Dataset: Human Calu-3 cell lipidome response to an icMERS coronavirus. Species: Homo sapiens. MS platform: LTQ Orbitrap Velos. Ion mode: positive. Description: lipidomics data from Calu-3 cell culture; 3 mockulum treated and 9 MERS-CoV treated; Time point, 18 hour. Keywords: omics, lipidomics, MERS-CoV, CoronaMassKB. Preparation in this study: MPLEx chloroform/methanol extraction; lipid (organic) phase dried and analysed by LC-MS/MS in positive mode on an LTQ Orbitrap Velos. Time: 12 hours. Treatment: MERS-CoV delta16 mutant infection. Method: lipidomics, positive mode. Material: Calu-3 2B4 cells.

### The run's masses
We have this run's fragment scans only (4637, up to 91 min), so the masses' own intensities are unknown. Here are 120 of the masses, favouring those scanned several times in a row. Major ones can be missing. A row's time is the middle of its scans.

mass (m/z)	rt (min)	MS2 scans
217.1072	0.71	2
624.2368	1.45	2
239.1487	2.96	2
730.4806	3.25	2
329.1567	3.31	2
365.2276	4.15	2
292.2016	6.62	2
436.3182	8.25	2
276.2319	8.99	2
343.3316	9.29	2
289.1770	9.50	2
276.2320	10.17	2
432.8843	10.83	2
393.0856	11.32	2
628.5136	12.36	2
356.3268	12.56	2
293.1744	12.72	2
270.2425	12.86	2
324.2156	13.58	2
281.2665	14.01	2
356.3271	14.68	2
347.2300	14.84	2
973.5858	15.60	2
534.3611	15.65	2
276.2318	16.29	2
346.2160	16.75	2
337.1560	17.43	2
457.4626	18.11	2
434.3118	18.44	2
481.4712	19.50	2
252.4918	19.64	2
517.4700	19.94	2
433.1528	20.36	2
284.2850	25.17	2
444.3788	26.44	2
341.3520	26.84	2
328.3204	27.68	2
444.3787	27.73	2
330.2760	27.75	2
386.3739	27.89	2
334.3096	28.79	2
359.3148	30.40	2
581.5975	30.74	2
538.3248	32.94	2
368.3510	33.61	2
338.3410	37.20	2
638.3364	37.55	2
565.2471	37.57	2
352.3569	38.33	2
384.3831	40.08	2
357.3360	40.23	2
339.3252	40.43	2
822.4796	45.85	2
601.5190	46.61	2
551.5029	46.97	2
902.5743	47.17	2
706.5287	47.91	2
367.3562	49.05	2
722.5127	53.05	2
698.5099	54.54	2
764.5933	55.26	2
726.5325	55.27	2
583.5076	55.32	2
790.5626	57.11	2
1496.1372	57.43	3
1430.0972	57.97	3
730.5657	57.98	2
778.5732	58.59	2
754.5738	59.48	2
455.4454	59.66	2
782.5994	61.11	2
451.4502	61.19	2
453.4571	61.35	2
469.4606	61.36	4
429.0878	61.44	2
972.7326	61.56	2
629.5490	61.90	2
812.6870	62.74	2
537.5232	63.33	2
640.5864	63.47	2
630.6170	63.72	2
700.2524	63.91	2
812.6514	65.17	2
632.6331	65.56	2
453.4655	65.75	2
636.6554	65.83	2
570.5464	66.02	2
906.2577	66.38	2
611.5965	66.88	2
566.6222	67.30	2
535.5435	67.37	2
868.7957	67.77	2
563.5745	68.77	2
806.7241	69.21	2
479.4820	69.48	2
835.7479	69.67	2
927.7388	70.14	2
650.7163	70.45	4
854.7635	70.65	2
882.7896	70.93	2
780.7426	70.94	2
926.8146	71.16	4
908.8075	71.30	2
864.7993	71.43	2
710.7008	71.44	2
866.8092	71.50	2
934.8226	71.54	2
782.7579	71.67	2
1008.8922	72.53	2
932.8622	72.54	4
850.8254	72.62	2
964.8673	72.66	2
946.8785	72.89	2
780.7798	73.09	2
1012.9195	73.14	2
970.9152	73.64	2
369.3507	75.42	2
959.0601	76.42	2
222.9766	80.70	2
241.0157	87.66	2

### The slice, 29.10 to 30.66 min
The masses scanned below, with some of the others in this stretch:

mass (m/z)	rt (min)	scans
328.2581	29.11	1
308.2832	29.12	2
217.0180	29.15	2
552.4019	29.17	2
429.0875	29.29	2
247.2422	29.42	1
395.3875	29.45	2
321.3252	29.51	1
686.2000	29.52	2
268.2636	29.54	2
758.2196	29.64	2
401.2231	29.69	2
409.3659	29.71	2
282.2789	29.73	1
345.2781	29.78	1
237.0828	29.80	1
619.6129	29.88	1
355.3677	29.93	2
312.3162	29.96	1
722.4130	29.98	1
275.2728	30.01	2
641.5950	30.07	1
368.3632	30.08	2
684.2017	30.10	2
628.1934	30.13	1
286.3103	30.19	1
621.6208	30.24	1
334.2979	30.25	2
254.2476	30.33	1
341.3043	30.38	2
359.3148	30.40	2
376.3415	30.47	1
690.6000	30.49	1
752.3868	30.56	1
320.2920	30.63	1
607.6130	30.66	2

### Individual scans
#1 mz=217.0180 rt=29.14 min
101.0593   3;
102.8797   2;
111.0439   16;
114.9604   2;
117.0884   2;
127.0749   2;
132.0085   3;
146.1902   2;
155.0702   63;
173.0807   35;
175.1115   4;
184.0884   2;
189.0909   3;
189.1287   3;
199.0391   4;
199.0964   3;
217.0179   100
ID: Fragments with one fitting formula: 111.0439 C6H7O2+.

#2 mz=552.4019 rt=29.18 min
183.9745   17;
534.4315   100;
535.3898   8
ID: Best ion formula, uncertain: C28H59NO7P+. This scan alone may not settle the call. Much of the strong signal is not assigned to this ion.

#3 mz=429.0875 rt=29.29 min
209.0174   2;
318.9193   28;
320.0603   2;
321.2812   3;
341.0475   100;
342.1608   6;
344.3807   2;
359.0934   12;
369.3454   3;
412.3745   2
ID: Reads as siloxane background ion. This scan alone may not settle the call.

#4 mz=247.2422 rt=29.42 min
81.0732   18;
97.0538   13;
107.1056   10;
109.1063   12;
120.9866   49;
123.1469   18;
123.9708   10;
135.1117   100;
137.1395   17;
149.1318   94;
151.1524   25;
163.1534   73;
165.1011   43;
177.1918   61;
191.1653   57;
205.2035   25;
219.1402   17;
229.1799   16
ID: The ion is C18H31+. Possibly formed in the source. Much of the strong signal is not assigned to this ion.

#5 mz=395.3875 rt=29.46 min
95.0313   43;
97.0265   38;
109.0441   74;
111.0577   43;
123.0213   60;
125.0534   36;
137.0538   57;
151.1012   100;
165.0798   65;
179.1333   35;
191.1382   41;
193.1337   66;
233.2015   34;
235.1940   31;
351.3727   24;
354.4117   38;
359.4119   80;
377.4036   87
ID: The ion is C26H51O2+. This scan alone may not settle the call. Much of the strong signal is not assigned to this ion.

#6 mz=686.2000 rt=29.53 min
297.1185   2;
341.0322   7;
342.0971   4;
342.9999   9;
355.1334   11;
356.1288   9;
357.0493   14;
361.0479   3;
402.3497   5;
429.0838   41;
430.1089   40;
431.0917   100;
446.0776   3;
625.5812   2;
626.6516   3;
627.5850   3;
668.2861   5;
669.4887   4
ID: Reads as siloxane background ion. This scan alone may not settle the call.

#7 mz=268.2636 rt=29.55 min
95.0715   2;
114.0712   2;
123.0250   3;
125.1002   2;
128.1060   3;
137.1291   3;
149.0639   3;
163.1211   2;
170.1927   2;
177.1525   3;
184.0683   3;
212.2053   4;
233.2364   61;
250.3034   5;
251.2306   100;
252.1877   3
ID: The ion is C17H34NO+. This scan alone may not settle the call. Much of the strong signal is not assigned to this ion.

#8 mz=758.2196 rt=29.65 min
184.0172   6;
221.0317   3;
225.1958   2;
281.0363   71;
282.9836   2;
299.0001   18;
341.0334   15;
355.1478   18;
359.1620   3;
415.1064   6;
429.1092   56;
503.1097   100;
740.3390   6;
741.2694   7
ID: Reads as siloxane background ion. This scan alone may not settle the call.

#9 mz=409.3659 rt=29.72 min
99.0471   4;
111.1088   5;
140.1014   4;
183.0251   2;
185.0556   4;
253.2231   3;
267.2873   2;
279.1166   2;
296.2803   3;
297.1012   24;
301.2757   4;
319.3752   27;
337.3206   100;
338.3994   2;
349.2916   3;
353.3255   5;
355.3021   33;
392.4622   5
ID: The ion is C26H49O3+. This scan alone may not settle the call. Much of the strong signal is not assigned to this ion.

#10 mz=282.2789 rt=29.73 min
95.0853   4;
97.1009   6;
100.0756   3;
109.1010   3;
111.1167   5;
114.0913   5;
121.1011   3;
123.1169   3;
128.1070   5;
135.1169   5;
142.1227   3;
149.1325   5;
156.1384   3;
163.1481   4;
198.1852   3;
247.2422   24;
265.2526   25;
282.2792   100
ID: Tentatively the lipid FA 18:1 amide (C18H35NO, [M+H]+).
Assigned peaks:
  282.2792 precursor
  265.2526 C18H33O+
  247.2422 C18H31+
  198.1852 C12H24NO+
  156.1384 C9H18NO+
  149.1325 C11H17+
  142.1227 C8H16NO+
  135.1169 C10H15+
  128.1070 C7H14NO+
  123.1169 C9H15+
  121.1011 C9H13+
  114.0913 C6H12NO+
  111.1167 C8H15+
  109.1010 C8H13+
  100.0756 C5H10NO+
  97.1009 C7H13+
  95.0853 C7H11+

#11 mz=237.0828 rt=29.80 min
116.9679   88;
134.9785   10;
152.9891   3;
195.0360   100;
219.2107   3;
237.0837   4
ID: Reads as inorganic or metal-containing ion.

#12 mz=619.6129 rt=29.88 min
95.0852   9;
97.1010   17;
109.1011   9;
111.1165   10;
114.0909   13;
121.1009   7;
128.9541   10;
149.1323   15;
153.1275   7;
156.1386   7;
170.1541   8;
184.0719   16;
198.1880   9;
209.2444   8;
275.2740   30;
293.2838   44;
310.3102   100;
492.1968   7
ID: The ion is C40H79N2O2+.
Assigned peaks:
  310.3102 C20H40NO+
  293.2838 C20H37O+
  275.2740 C20H35+
  170.1541 C10H20NO+
  156.1386 C9H18NO+
  153.1275 C10H17O+
  149.1323 C11H17+
  121.1009 C9H13+
  114.0909 C6H12NO+
  111.1165 C8H15+
  109.1011 C8H13+
  97.1010 C7H13+
  95.0852 C7H11+

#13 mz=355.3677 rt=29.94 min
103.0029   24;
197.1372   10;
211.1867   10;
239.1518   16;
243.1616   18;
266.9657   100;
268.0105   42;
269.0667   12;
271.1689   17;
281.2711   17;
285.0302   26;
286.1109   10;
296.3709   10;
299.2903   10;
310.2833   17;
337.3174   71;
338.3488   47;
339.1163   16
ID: Reads as siloxane background ion. This scan alone may not settle the call.

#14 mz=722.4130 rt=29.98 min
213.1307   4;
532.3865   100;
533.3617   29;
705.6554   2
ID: Tentatively Antioxidant TH-1790, Cc1cc(C(C)(C)C)c(O)c(C)c1Cn1c(=O)n(Cc2c(C)cc(C(C)(C)C)c(O)c2C)c(=O)n(Cc2c(C)cc(C(C)(C)C)c(O)c2C)c1=O (C42H57N3O6, [M+Na]+). Class: Benzene and substituted derivatives. This scan alone may not settle the call.
Assigned peaks:
  532.3865 C32H51N3NaO2+
Candidates for C42H57N3O6 [M+Na]+, with the chance of each:
  Antioxidant TH-1790, Cc1cc(C(C)(C)C)c(O)c(C)c1Cn1c(=O)n(Cc2c(C)cc(C(C)(C)C)c(O)c2C)c(=O)n(Cc2c(C)cc(C(C)(C)C)c(O)c2C)c1=O (53%)
  CCc1cc(Cn2c(=O)n(Cc3cc(CC)c(O)c(C(C)(C)C)c3)c(=O)n(Cc3cc(CC)c(O)c(C(C)(C)C)c3)c2=O)cc(C(C)(C)C)c1O (3%)
  CC(C)c1cc(Cn2c(=O)n(Cc3cc(C(C)C)c(O)c(C(C)C)c3)c(=O)n(Cc3cc(C(C)C)c(O)c(C(C)C)c3)c2=O)cc(C(C)C)c1O (3%)
  something else (41%)

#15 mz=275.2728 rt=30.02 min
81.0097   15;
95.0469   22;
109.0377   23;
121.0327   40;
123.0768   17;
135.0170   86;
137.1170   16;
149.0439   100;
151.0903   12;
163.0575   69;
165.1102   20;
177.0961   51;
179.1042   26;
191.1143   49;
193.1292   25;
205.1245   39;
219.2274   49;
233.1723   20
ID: The ion is C20H35+. This scan alone may not settle the call. Much of the strong signal is not assigned to this ion.

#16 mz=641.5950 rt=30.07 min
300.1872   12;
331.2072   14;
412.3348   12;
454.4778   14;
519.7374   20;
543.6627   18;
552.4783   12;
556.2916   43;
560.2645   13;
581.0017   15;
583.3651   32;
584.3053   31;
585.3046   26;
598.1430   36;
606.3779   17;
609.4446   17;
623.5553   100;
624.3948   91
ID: The ion is C40H78N2NaO2+. Another ion of the same compound would help confirm this.

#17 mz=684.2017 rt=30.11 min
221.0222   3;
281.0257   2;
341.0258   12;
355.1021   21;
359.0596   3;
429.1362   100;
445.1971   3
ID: Reads as siloxane background ion. This scan alone may not settle the call.

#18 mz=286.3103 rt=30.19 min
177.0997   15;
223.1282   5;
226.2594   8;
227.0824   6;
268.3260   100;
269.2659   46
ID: The ion is C18H40NO+. This scan alone may not settle the call.

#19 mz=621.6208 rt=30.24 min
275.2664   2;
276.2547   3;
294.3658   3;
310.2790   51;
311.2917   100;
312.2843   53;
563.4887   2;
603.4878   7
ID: Best ion formula, uncertain: C40H79N2O2+. The selected precursor is its M+2 isotope peak.

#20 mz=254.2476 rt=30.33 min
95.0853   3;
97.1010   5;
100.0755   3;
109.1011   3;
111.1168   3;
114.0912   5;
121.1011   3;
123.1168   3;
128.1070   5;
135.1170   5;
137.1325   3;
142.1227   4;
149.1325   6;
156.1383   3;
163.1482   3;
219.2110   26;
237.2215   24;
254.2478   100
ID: Likely formula C16H31NO ([M+H]+, ion C16H32NO+). Class: Fatty Acyls.
Assigned peaks:
  254.2478 precursor
  237.2215 C16H29O+
  219.2110 C16H27+
  156.1383 C9H18NO+
  142.1227 C8H16NO+
  137.1325 C10H17+
  135.1170 C10H15+
  128.1070 C7H14NO+
  123.1168 C9H15+
  121.1011 C9H13+
  114.0912 C6H12NO+
  111.1168 C8H15+
  109.1011 C8H13+
  100.0755 C5H10NO+
  97.1010 C7H13+
  95.0853 C7H11+

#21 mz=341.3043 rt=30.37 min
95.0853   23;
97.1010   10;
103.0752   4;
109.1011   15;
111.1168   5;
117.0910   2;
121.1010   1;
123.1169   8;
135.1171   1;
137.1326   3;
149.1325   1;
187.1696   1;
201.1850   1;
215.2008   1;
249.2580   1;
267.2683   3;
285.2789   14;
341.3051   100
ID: The ion is C21H41O3+. Class: Glycerolipids.
Assigned peaks:
  341.3051 precursor
  285.2789 C18H37O2+
  267.2683 C18H35O+
  249.2580 C18H33+
  215.2008 C13H27O2+
  201.1850 C12H25O2+
  187.1696 C11H23O2+
  149.1325 C11H17+
  137.1326 C10H17+
  135.1171 C10H15+
  123.1169 C9H15+
  121.1010 C9H13+
  117.0910 C6H13O2+
  111.1168 C8H15+
  109.1011 C8H13+
  103.0752 C5H11O2+
  97.1010 C7H13+
  95.0853 C7H11+

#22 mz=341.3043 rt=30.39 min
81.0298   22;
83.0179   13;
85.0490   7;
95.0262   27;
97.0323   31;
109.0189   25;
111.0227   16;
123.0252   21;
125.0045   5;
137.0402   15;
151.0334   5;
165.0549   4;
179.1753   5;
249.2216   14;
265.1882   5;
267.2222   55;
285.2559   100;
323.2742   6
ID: Best ion formula, uncertain: C21H41O3+. This scan alone may not settle the call.

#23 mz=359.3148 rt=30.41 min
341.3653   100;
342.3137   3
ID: Best ion formula, uncertain: C21H43O4+. This scan alone may not settle the call. Much of the strong signal is not assigned to this ion.

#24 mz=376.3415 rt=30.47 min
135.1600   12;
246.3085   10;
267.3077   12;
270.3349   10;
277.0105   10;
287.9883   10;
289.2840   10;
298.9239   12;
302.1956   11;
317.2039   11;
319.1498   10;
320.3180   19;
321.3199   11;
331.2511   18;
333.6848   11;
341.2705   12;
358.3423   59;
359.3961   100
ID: Best ion formula, uncertain: C21H46NO4+.

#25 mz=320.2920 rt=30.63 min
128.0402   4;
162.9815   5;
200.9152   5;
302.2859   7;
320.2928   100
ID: Best ion formula, uncertain: C19H39NNaO+. Another ion of the same compound would help confirm this.

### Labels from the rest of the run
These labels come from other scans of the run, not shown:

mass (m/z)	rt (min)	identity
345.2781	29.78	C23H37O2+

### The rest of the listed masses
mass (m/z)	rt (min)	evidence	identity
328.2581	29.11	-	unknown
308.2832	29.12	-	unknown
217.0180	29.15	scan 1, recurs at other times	unknown (perhaps background, or a peak's tail)
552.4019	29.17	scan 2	tentatively C28H59NO7P+ (the spectrum may be mixed)
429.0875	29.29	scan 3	probably a siloxane background ion
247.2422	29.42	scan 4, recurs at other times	probably C18H31+ (the spectrum may be mixed) (perhaps background, or a peak's tail)
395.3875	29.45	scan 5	probably C26H51O2+ (the spectrum may be mixed)
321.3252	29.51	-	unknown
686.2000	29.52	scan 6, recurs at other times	probably a siloxane background ion (perhaps background, or a peak's tail)
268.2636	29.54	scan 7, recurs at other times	probably C17H34NO+ (the spectrum may be mixed) (perhaps background, or a peak's tail)
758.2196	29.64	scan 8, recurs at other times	probably a siloxane background ion (perhaps background, or a peak's tail)
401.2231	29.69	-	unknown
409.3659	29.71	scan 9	probably C26H49O3+ (the spectrum may be mixed)
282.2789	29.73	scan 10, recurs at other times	tentatively FA 18:1 amide, C18H35NO [M+H]+, usually a lab contaminant (perhaps background, or a peak's tail)
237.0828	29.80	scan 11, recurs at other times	probably an inorganic or metal-containing ion (perhaps background, or a peak's tail)
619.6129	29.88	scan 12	C40H79N2O2+
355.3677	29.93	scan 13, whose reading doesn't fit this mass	unknown
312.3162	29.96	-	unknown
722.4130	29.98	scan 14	tentatively Antioxidant TH-1790, C42H57N3O6 [M+Na]+, usually a lab contaminant
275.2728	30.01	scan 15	probably C20H35+ (the spectrum may be mixed)
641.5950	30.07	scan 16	probably C40H78N2NaO2+
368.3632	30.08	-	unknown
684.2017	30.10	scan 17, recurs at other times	probably a siloxane background ion (perhaps background, or a peak's tail)
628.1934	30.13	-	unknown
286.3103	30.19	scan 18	probably C18H40NO+
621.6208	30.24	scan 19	perhaps an isotope peak of C40H79N2O2+
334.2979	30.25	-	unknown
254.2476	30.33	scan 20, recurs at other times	probably C16H31NO [M+H]+ (perhaps background, or a peak's tail)
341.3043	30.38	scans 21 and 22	C21H41O3+
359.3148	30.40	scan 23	tentatively C21H43O4+ (the spectrum may be mixed)
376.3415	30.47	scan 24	tentatively C21H46NO4+
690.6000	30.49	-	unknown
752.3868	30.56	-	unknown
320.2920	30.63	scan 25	tentatively C19H39NNaO+
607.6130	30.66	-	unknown